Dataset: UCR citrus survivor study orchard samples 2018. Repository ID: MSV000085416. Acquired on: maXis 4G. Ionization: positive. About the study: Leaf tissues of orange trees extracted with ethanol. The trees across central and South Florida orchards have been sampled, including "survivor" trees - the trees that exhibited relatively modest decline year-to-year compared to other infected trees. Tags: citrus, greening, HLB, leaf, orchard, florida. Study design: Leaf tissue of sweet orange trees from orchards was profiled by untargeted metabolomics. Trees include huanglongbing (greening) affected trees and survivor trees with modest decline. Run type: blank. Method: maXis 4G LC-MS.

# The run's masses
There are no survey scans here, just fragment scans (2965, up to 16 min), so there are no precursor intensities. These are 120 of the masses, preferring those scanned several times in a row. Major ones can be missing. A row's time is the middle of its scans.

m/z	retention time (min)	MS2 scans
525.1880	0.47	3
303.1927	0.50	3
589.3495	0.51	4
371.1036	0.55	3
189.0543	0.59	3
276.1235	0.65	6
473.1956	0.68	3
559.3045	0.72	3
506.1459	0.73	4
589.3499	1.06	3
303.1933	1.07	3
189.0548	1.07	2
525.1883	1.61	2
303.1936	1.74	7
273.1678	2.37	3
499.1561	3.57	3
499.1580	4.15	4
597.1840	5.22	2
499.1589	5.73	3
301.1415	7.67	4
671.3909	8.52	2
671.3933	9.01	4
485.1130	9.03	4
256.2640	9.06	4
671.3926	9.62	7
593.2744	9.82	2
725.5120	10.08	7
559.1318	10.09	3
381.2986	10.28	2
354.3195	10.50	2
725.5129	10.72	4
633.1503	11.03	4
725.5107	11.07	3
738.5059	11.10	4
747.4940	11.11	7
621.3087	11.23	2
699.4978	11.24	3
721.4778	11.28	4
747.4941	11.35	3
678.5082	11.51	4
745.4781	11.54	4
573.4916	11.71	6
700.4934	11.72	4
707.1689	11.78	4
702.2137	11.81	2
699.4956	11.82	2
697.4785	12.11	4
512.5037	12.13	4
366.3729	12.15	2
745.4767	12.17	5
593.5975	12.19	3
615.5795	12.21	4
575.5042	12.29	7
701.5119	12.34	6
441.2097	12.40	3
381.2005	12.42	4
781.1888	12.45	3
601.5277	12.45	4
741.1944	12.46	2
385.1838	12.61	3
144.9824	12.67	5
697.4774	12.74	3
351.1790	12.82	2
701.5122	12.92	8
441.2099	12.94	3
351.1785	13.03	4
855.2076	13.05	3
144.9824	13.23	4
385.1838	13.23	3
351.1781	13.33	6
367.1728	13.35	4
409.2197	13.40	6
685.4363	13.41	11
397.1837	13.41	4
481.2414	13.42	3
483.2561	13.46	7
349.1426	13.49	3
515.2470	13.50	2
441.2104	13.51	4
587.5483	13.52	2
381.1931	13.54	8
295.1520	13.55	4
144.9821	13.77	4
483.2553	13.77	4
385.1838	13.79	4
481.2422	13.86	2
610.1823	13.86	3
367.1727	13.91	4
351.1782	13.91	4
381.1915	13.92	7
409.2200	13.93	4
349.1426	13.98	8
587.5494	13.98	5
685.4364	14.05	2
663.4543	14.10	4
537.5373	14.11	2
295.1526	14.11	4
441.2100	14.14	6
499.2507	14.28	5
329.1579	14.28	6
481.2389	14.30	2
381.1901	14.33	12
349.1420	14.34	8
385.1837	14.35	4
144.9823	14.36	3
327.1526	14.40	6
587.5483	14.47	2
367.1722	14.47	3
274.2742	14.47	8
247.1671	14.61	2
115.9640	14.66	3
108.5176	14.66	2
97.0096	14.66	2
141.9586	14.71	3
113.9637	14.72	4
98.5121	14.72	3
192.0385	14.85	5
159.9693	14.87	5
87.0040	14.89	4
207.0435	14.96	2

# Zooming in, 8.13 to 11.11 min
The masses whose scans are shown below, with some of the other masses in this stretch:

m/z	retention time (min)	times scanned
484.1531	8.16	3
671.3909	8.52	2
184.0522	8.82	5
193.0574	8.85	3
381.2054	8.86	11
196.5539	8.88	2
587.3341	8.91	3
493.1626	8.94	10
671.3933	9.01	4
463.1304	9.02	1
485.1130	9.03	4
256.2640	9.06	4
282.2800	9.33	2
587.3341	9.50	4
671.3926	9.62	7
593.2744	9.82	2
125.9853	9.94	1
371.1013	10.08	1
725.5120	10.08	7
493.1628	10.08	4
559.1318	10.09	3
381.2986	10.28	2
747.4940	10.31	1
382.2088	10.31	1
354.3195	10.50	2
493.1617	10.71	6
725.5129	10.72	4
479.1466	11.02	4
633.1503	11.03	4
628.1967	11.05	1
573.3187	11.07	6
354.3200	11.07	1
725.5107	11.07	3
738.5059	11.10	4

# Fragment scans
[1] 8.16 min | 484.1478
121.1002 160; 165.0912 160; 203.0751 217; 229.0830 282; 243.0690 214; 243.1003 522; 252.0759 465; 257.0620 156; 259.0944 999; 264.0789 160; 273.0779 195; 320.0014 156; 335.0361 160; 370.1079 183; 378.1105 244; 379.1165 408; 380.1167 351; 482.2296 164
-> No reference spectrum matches. No formula scored well. Low-mass fragments fit 121.1002 C9H13+.

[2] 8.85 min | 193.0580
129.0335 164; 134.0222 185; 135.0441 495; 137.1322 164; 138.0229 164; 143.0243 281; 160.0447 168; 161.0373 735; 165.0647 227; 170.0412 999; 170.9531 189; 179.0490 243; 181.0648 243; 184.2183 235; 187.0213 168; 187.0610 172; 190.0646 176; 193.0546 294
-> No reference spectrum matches. No formula scored well.

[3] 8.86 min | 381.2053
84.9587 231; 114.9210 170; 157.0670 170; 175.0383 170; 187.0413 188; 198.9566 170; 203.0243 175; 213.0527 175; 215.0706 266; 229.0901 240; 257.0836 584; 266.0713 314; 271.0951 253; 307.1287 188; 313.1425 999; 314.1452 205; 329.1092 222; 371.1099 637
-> Ion formula probably C24H29O4+. This scan alone may not settle the call. Some main peaks are unassigned, so the spectrum may be mixed.

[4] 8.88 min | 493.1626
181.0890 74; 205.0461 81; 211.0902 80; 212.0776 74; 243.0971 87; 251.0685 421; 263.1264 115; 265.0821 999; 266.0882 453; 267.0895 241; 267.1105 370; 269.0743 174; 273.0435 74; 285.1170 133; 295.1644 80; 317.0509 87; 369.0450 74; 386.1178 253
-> Ion formula probably C29H26NaO6+. This scan alone may not settle the call.

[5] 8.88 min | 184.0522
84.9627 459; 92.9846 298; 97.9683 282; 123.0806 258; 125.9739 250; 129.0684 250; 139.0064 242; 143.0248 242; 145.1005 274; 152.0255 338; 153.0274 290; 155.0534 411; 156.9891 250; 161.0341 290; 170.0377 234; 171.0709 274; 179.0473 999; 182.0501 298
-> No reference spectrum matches. No formula scored well. Neutral losses: CH4O to 152.0255. Low-mass fragments fit 123.0806 C8H11O+.

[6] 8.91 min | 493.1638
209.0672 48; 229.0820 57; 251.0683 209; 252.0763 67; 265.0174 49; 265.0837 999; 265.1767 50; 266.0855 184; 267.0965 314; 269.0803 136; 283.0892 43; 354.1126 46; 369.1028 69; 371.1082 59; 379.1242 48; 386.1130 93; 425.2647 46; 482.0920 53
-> Ion C29H26NaO6+, likely [M+Na]+ of C29H26O6; structure open. This scan alone may not settle the call. (p = 0.74)

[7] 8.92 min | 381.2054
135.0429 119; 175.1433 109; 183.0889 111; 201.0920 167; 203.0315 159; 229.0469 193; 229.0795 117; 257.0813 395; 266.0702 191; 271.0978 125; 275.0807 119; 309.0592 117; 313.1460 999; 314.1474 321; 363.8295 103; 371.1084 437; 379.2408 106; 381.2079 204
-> Ion formula probably C24H29O4+. This scan alone may not settle the call.

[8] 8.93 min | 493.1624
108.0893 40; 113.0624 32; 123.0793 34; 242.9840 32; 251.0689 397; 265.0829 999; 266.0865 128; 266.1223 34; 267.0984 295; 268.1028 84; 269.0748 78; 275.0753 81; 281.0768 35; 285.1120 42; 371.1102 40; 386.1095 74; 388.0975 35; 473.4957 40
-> Ion C29H26NaO6+, likely [M+Na]+ of C29H26O6; structure open. This scan alone may not settle the call. (p = 0.77)

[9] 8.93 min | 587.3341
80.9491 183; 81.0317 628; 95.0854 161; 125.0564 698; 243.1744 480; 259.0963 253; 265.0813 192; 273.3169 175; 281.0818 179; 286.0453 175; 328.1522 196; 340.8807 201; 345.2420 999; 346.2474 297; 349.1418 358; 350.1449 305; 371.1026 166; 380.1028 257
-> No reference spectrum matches. No formula scored well. Low-mass fragments fit 95.0854 C7H11+.

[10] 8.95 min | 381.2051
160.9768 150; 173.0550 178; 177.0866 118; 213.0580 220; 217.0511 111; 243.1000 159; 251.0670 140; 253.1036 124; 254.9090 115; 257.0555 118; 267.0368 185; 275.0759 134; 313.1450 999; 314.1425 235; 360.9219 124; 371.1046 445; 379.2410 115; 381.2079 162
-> Ion formula probably C24H29O4+. This scan alone may not settle the call. Some main peaks are unassigned, so the spectrum may be mixed.

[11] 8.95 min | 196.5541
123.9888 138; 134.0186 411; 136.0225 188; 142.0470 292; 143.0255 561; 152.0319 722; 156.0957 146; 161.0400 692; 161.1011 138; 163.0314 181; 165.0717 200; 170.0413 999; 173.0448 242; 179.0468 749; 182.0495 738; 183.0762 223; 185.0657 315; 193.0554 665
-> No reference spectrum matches. No formula scored well.

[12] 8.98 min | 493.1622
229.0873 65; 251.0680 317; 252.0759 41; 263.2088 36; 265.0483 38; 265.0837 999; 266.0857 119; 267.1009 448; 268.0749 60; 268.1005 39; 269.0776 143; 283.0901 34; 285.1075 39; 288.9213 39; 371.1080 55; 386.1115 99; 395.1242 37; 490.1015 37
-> Ion formula probably C29H26NaO6+. (p = 0.69)

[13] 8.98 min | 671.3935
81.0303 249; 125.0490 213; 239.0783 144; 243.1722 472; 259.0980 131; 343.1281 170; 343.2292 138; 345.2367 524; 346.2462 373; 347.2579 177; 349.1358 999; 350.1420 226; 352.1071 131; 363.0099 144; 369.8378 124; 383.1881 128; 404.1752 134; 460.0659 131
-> Ion formula probably C38H51N6O5+. This scan alone may not settle the call. (p = 0.72)

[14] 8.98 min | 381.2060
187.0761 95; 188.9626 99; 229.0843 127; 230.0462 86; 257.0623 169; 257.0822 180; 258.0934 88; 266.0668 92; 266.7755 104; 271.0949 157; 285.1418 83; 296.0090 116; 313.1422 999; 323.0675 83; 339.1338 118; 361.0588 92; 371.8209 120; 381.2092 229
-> Ion formula probably C24H29O4+. (p = 0.54)

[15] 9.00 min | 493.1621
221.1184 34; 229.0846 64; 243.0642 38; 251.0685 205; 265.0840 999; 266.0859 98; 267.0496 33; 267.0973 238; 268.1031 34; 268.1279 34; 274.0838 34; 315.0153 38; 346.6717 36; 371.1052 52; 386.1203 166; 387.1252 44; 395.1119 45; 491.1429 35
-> Ion C29H26NaO6+, likely [M+Na]+ of C29H26O6; structure open. This scan alone may not settle the call. (p = 0.74)

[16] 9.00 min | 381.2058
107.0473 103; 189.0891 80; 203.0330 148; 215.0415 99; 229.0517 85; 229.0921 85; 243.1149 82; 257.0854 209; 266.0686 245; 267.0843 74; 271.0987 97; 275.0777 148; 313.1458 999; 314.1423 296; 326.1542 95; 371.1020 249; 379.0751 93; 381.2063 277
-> Ion formula probably C24H29O4+. This scan alone may not settle the call.

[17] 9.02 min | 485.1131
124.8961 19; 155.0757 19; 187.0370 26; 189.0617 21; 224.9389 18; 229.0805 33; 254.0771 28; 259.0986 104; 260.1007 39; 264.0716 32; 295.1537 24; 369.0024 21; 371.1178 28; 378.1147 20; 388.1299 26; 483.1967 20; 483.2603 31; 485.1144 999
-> Ion formula probably C23H21F3N2NaO3S+. Another ion of the same compound would help confirm this. (p = 0.79)

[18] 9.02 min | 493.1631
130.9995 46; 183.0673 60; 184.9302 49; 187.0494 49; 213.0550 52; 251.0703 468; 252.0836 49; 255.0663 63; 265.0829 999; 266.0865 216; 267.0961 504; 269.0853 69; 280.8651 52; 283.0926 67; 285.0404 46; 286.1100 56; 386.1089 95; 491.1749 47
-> Ion C29H26NaO6+, likely [M+Na]+ of C29H26O6; structure open. This scan alone may not settle the call. (p = 0.74)

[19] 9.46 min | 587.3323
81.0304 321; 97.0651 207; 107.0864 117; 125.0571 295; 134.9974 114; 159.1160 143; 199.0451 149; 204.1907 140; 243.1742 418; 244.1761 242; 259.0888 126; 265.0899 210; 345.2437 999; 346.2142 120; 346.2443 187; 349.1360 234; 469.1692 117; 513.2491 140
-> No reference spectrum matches. No formula scored well. Low-mass fragments fit 159.1160 C12H15+, 97.0651 C6H9O+.

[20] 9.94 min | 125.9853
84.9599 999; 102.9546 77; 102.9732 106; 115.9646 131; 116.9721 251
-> Likely inorganic or metal-containing ion. (p = 0.80)

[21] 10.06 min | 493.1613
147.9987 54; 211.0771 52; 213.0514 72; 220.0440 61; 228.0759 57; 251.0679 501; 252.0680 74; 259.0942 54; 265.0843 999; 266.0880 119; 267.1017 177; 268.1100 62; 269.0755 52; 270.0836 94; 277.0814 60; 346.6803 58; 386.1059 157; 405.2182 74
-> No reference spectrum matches. Ranked ion formulas (unconfirmed): C21H30N2NaO8S+ 0.15.

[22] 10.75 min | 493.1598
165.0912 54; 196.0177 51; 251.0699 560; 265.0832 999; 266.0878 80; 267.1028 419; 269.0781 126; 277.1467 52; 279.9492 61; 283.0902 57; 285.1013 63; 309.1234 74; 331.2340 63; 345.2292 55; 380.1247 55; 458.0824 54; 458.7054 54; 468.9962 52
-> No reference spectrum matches. Ranked ion formulas (unconfirmed): C18H29N4O10S+ 0.13.

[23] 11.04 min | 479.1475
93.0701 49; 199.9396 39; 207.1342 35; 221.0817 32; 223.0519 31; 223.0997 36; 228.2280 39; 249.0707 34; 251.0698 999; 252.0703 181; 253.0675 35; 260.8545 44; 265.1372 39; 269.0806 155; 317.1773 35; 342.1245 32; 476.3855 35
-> The ion is C28H24NaO6+. This scan alone may not settle the call. (p = 0.96)

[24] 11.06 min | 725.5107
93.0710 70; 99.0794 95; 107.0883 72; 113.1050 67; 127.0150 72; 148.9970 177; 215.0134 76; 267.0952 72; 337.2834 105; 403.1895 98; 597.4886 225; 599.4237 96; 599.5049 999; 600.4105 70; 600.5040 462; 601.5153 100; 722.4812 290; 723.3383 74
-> Ion C41H74O8P+, likely [M+H]+ of C41H73O8P; structure open. (p = 0.80).
Candidates for C41H73O8P [M+H]+, with the chance of each:
- CCC=CCC=CCC=CCCCCCCCCCC(=O)OC(COC(=O)CCCCCCCC=CCCCCCC)COP(=O)(O)OCC, p=13%
- CCC=CCC=CCC=CCCCCCC(=O)OC(COC(=O)CCCCCCCCCC=CCCCCCCCC)COP(=O)(O)OCC, p=12%
- CCCCCC=CCC=CCCCCCCCC(=O)OCC(COP(=O)(O)OCC)OC(=O)CCCCCCCC=CCC=CCCCCC, p=12%
- CCC=CCC=CCC=CCCCCCCCC(=O)OC(COC(=O)CCCCCCCC=CCCCCCCCC)COP(=O)(O)OCC, p=6%
- CCCCC=CCCCCCCCC(=O)OCC(COP(=O)(O)OCC)OC(=O)CCCCCCCCC=CCC=CCC=CCCCCC, p=5%
- none of these, p=52%

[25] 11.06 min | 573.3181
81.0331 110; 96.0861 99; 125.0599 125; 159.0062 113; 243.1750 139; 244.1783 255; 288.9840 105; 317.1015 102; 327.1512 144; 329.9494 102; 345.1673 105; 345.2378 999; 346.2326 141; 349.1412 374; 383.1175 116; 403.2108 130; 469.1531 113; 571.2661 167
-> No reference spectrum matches. No formula scored well. Low-mass fragments fit 125.0599 C7H9O2+.

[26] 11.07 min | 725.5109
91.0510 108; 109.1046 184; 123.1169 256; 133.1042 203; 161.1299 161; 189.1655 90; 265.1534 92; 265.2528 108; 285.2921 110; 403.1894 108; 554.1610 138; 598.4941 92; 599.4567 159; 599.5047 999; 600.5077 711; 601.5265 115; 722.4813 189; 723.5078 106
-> Likely CCCCCC=CCC=CCCCCCCCC(=O)OCC(COP(=O)(O)OCC)OC(=O)CCCCCCCC=CCC=CCCCCC or a close isomer (C41H73O8P, [M+H]+). (p = 0.74).
Candidates for C41H73O8P [M+H]+, with the chance of each:
- CCCCCC=CCC=CCCCCCCCC(=O)OCC(COP(=O)(O)OCC)OC(=O)CCCCCCCC=CCC=CCCCCC, p=15%
- CCCCC=CCC=CCCCCCCCC(=O)OCC(COP(=O)(O)OCC)OC(=O)CCCCCCCC=CCC=CCCCCCC, p=11%
- CCCC=CCC=CCCCCCCCC(=O)OCC(COP(=O)(O)OCC)OC(=O)CCCCCCCCCC=CCC=CCCCCC, p=6%
- CCCCC=CCCCCCCCC(=O)OCC(COP(=O)(O)OCC)OC(=O)CCCCCCCCC=CCC=CCC=CCCCCC, p=4%
- CCC=CCC=CCC=CCCCCCC(=O)OC(COC(=O)CCCCCCCCCC=CCCCCCCCC)COP(=O)(O)OCC, p=4%
- none of these, p=60%

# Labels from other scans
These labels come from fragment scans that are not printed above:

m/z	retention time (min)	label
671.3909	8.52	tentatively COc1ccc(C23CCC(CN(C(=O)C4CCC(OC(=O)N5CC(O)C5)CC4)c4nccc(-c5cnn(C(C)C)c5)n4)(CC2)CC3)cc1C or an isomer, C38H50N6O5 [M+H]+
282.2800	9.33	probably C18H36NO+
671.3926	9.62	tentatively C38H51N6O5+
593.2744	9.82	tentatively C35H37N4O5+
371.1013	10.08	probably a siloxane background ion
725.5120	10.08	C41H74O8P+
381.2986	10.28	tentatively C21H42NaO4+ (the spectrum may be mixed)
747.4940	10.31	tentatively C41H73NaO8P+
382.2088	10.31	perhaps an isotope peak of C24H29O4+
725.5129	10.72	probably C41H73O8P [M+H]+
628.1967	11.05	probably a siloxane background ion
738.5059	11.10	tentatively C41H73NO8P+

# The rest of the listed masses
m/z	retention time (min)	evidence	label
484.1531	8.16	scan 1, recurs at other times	not assigned (perhaps background, or a peak's tail)
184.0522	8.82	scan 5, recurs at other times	not assigned (perhaps background, or a peak's tail)
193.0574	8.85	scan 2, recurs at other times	not assigned (perhaps background, or a peak's tail)
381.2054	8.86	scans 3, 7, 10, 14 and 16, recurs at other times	tentatively C24H29O4+ (the spectrum may be mixed) (perhaps background, or a peak's tail)
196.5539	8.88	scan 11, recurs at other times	not assigned (perhaps background, or a peak's tail)
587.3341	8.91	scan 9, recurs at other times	not assigned (perhaps background, or a peak's tail)
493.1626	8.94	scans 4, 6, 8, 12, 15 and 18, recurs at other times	probably C29H26O6 [M+Na]+ (perhaps background, or a peak's tail)
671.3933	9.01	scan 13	tentatively C38H51N6O5+
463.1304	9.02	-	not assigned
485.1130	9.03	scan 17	tentatively C23H21F3N2NaO3S+
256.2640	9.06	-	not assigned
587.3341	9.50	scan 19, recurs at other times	not assigned (perhaps background, or a peak's tail)
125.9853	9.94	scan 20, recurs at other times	probably an inorganic or metal-containing ion (perhaps background, or a peak's tail)
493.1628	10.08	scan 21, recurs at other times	not assigned (perhaps background, or a peak's tail)
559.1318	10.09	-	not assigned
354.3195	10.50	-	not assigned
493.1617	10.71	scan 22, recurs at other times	not assigned (perhaps background, or a peak's tail)
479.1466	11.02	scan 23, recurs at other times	probably C28H24NaO6+ (perhaps background, or a peak's tail)
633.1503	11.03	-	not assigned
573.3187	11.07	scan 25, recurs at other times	not assigned (perhaps background, or a peak's tail)
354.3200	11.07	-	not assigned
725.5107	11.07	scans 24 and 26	likely CCCCCC=CCC=CCCCCCCCC(=O)OCC(COP(=O)(O)OCC)OC(=O)CCCCCCCC=CCC=CCCCCC or an isomer, C41H73O8P [M+H]+